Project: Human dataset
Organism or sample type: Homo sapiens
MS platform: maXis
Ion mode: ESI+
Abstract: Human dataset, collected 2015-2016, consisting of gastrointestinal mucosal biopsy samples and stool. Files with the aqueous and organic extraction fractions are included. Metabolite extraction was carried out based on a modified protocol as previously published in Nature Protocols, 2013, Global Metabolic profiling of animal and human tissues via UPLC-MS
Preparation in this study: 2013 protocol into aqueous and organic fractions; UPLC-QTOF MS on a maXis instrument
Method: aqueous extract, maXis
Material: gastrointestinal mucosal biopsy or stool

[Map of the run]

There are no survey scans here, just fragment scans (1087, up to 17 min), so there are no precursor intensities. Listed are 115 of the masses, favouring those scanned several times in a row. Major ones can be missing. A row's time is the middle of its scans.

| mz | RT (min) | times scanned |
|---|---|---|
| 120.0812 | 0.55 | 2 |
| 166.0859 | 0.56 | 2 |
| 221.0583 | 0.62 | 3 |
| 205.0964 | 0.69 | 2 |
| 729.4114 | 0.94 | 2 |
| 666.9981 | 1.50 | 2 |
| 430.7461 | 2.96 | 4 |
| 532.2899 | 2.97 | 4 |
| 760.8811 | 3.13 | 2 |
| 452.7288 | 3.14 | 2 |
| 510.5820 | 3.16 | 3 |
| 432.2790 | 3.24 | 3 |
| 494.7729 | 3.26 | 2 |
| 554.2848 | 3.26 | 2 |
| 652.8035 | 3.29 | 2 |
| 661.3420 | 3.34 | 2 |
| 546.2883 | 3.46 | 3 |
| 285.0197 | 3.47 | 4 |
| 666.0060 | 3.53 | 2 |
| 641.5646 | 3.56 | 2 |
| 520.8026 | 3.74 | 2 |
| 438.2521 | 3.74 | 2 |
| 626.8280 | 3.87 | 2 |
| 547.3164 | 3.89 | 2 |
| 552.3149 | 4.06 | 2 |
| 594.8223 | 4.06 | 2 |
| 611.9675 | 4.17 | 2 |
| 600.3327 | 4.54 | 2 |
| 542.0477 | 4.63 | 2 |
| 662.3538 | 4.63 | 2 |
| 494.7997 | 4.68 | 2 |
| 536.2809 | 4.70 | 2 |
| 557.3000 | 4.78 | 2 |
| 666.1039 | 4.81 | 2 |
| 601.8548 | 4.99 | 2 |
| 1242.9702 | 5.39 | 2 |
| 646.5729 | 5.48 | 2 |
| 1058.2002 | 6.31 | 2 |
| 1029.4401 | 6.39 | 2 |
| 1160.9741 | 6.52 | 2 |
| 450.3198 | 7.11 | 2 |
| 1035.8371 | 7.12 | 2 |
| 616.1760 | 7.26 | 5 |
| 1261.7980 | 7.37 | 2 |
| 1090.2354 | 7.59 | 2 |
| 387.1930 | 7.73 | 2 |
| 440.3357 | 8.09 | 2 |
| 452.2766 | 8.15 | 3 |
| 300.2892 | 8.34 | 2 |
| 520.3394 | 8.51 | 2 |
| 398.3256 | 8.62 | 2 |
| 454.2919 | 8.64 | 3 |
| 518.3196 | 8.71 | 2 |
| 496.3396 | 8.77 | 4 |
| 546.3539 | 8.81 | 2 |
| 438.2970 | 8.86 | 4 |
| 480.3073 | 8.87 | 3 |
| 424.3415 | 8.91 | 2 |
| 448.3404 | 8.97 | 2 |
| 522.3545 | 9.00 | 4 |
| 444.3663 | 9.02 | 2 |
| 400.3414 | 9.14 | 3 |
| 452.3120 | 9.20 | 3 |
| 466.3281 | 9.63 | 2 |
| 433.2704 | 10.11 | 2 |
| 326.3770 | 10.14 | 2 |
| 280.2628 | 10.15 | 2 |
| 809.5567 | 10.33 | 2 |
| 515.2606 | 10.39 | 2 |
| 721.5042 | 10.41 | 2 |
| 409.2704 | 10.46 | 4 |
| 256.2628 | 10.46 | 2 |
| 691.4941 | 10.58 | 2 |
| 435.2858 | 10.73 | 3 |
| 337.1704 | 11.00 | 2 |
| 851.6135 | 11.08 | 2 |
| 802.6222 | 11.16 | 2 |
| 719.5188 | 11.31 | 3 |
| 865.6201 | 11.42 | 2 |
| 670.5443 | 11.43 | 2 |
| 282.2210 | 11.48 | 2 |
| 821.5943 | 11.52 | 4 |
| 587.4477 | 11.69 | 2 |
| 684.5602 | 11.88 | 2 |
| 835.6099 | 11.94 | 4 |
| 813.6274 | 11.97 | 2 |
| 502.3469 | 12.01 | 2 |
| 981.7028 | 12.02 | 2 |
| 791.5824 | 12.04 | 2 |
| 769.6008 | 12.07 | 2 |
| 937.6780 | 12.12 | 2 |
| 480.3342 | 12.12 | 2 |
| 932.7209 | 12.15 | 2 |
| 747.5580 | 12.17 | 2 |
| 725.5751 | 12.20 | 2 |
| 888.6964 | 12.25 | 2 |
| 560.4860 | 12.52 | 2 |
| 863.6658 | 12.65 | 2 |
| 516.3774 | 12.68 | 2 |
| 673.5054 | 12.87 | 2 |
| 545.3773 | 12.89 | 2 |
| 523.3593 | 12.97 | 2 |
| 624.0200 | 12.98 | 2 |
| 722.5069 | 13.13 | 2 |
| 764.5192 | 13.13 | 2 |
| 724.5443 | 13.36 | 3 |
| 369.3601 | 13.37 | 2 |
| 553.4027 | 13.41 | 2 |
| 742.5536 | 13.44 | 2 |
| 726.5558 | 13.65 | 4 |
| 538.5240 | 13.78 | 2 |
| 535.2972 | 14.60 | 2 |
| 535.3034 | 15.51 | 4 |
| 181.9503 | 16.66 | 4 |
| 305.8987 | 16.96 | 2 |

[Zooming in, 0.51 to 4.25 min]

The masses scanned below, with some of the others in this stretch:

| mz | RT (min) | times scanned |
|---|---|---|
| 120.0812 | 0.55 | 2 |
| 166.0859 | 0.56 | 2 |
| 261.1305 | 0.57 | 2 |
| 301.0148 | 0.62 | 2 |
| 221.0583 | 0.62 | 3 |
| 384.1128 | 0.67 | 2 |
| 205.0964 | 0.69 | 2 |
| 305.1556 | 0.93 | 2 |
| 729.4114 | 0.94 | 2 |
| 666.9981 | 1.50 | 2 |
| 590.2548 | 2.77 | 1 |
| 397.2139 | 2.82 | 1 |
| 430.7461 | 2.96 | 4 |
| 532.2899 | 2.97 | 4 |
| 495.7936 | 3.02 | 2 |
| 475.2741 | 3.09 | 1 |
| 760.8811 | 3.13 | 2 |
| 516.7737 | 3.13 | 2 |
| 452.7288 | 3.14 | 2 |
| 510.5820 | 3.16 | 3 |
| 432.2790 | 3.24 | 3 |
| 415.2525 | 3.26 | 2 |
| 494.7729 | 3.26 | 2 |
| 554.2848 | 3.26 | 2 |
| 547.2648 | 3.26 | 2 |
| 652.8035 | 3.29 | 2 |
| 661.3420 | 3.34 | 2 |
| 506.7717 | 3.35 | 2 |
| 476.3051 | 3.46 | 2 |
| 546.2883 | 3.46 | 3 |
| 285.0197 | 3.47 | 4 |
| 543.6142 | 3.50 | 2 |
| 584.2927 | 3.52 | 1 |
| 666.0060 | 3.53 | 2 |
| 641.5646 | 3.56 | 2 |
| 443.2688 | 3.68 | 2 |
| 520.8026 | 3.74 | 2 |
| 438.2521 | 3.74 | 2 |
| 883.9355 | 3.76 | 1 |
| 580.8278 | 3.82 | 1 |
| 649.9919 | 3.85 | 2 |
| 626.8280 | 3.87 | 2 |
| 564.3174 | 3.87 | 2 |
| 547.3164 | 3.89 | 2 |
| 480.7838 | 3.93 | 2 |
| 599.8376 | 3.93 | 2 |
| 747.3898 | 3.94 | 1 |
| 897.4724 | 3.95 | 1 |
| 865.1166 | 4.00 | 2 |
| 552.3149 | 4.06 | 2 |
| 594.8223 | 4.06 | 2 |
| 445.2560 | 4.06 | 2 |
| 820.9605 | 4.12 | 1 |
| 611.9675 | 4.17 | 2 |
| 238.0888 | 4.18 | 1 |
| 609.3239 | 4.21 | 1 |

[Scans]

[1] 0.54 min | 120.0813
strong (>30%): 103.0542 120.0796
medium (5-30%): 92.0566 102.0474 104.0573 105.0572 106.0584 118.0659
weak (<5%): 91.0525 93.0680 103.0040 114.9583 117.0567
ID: Ion formula C8H10N+; adduct and structure open. Estimated probability 1.00.

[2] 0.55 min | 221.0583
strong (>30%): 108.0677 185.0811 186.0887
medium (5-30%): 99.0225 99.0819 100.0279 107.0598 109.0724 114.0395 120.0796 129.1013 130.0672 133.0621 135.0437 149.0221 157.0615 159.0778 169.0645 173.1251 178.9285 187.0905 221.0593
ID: Fragments: 185.0811 C10H9N4+, 107.0598 C6H7N2+. Ion formula probably C10H10ClN4+. Estimated probability 0.81.

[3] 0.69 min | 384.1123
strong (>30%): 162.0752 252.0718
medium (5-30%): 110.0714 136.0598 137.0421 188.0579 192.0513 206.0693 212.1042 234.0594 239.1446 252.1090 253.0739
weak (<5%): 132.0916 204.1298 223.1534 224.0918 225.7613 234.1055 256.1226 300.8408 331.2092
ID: Fragments: 234.0594 C8H12NO7+, 162.0752 C6H12NO4+, 136.0598 C4H10NO4+. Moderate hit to S-N6-succinyladenosine, O=C(O)CC(Nc1ncnc2c1ncn2C1OC(CO)C(O)C1O)C(=O)O; C14H17N5O8 as [M+H]+. The formula is firmer than the structure.

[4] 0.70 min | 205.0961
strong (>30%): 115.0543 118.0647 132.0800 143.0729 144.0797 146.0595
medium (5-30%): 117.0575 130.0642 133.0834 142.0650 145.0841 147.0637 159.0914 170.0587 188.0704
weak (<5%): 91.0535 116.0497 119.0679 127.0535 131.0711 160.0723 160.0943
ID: Fragment formulas: 146.0595 C9H8NO+, 144.0797 C10H10N+, 118.0647 C8H8N+, 115.0543 C9H7+. [M+H]+ of Tryptophan (C11H12N2O2); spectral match. NC(Cc1c[nH]c2ccccc12)C(=O)O

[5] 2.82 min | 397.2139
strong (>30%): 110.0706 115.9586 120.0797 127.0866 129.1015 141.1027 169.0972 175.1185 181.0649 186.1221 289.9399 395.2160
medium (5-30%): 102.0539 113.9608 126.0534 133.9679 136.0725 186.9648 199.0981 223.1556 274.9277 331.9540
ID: By mass alone: 102.0539 C4H8NO2+. No formula scored well. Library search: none.

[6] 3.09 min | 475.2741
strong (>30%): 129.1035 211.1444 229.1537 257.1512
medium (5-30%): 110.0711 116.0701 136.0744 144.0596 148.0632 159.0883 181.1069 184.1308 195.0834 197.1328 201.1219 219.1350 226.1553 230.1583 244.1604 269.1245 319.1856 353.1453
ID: Ion formula probably C21H39N4O8+. This spectrum alone may not be enough to confirm it. Estimated probability 0.57.

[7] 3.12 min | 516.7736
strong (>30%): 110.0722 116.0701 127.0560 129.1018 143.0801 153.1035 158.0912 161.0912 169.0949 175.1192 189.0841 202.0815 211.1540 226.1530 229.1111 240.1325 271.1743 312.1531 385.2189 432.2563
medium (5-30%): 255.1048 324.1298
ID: By mass alone: 161.0912 C6H13N2O3+, 116.0701 C5H10NO2+. No formula scored well. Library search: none.

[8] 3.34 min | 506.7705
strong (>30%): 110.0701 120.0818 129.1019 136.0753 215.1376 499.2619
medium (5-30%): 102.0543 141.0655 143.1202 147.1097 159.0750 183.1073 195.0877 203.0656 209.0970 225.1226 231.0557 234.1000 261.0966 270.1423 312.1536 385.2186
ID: By mass alone: 102.0543 C4H8NO2+. No formula scored well. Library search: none.

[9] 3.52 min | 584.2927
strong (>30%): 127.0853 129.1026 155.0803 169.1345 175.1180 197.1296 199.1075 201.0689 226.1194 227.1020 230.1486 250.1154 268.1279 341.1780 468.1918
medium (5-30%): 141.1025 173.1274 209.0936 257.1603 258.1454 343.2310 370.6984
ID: By mass alone: 169.1345 C9H17N2O+. No formula scored well. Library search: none.

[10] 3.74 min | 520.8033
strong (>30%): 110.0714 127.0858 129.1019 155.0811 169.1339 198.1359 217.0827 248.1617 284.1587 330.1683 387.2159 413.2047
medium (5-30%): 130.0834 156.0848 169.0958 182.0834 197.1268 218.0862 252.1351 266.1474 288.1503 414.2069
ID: No formula scored well. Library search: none.

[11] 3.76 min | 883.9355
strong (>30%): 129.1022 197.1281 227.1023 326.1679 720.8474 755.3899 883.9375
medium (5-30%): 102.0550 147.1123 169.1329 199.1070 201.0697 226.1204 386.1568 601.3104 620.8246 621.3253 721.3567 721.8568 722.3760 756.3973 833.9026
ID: By mass alone: 102.0550 C4H8NO2+. No formula scored well. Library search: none.

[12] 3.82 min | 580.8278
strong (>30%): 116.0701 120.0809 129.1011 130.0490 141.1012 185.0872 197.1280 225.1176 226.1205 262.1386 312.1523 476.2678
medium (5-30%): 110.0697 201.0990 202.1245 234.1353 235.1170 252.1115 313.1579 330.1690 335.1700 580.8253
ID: By mass alone: 116.0701 C5H10NO2+. No formula scored well. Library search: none.

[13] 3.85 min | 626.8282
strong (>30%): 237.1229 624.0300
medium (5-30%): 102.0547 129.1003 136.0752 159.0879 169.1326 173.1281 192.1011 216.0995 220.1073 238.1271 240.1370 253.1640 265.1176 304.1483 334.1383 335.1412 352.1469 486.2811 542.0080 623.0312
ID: By mass alone: 102.0547 C4H8NO2+. No formula scored well. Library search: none.

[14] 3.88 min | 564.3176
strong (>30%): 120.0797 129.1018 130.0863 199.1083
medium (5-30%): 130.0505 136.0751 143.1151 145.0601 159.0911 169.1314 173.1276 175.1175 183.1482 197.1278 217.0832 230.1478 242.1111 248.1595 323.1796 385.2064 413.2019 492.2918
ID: By mass alone: 145.0601 C5H9N2O3+. No formula scored well. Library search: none.

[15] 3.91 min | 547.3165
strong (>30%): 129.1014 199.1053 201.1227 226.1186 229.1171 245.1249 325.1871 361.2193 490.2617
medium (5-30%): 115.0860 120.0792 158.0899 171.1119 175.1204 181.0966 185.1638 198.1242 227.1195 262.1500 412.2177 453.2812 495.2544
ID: By mass alone: 115.0860 C5H11N2O+. No formula scored well. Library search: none.

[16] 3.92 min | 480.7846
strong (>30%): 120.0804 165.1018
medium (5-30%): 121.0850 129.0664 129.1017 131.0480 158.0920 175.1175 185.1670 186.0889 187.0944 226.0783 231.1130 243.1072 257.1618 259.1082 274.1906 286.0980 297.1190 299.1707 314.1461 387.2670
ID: No formula scored well. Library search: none.

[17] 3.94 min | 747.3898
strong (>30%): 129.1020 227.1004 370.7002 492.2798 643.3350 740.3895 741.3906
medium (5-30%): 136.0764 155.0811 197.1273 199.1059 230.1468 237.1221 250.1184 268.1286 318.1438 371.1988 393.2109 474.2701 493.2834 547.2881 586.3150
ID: By mass alone: 136.0764 C8H10NO+. No formula scored well. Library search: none.

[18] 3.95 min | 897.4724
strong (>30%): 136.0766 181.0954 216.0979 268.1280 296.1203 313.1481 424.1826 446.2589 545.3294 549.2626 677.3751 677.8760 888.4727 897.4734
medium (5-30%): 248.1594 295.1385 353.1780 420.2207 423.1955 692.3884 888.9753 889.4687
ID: By mass alone: 136.0766 C8H10NO+. No formula scored well. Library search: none.

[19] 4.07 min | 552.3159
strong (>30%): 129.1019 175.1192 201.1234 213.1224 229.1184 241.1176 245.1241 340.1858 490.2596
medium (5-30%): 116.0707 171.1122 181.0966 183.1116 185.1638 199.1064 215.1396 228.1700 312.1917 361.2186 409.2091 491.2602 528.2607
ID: By mass alone: 116.0707 C5H10NO2+. No formula scored well. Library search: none.

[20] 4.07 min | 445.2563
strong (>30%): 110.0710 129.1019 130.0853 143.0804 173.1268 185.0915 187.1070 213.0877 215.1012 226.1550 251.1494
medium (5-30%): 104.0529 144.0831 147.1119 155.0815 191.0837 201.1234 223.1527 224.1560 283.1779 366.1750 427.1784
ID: By mass alone: 147.1119 C6H15N2O2+. No formula scored well. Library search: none.

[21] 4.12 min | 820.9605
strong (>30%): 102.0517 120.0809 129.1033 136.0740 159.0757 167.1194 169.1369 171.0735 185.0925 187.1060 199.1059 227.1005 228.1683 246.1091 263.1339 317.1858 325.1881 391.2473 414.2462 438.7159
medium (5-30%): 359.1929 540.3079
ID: No formula scored well. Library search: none.

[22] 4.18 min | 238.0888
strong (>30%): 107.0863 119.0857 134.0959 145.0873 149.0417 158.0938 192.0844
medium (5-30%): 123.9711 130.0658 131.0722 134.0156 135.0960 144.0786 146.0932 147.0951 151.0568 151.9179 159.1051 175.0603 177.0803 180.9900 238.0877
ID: Fragment formulas: 149.0417 C9H9S+, 134.0959 C9H12N+, 107.0863 C8H11+. C12H16NO2S+; most likely C12H15NO2S as [M+H]+. No structure assigned. Estimated probability 0.94. Class: Carboxylic acids and derivatives.
Possible structures for C12H15NO2S [M+H]+ (probability): 16% 2-(3,4-dimethylphenyl)-1,3-thiazolidine-4-carboxylic acid, Cc1ccc(C2NC(C(=O)O)CS2)cc1C; 16% 2-(3,5-dimethylphenyl)-1,3-thiazolidine-4-carboxylic acid, Cc1cc(C)cc(C2NC(C(=O)O)CS2)c1; 68% something else

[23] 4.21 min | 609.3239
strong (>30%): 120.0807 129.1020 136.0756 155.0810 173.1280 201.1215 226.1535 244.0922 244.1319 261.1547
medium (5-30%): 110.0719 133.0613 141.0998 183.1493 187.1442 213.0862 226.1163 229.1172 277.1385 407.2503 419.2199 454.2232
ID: No formula scored well. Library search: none.

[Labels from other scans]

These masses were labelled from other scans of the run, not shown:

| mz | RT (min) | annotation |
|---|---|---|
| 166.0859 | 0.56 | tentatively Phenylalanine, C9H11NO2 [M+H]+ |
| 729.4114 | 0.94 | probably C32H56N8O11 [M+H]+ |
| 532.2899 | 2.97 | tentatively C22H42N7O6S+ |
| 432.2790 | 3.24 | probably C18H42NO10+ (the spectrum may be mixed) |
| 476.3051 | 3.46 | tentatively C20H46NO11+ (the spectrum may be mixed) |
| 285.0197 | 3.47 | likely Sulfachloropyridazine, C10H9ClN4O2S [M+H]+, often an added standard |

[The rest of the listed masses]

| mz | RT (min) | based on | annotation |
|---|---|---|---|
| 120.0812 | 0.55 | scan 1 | C8H10N+ |
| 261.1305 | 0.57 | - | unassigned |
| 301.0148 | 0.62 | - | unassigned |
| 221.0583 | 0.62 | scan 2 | tentatively C10H10ClN4+ |
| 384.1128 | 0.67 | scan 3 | tentatively S-N6-succinyladenosine or an isomer, C14H17N5O8 [M+H]+ |
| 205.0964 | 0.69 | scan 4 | putatively Tryptophan, C11H12N2O2 [M+H]+ |
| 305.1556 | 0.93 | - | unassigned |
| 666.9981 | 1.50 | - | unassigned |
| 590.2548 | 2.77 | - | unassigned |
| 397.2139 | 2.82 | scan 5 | unassigned |
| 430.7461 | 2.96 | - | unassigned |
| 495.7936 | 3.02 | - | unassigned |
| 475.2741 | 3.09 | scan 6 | tentatively C21H39N4O8+ |
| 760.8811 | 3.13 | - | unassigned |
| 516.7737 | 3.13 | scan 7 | unassigned |
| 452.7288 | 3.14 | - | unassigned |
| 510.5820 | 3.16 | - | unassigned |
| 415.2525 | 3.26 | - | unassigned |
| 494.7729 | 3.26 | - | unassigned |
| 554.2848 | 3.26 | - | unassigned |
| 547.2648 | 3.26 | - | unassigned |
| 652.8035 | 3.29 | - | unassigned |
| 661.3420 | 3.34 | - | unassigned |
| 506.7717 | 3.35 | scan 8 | unassigned |
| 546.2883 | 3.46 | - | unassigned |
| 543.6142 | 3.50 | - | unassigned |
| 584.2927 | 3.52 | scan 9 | unassigned |
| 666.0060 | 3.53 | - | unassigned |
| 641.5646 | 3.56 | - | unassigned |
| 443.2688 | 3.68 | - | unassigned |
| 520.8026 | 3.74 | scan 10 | unassigned |
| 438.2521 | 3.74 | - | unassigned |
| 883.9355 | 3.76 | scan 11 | unassigned |
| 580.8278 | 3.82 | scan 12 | unassigned |
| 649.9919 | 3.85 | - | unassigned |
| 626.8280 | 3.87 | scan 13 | unassigned |
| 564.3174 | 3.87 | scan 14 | unassigned |
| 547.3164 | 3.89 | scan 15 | unassigned |
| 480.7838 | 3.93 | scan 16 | unassigned |
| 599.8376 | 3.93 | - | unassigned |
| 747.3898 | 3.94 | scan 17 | unassigned |
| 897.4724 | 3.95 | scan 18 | unassigned |
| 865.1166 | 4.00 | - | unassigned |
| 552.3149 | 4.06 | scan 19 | unassigned |
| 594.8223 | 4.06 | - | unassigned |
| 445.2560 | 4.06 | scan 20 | unassigned |
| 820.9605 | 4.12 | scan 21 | unassigned |
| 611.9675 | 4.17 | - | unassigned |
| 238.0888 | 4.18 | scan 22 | probably C12H15NO2S [M+H]+ |
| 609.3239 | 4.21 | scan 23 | unassigned |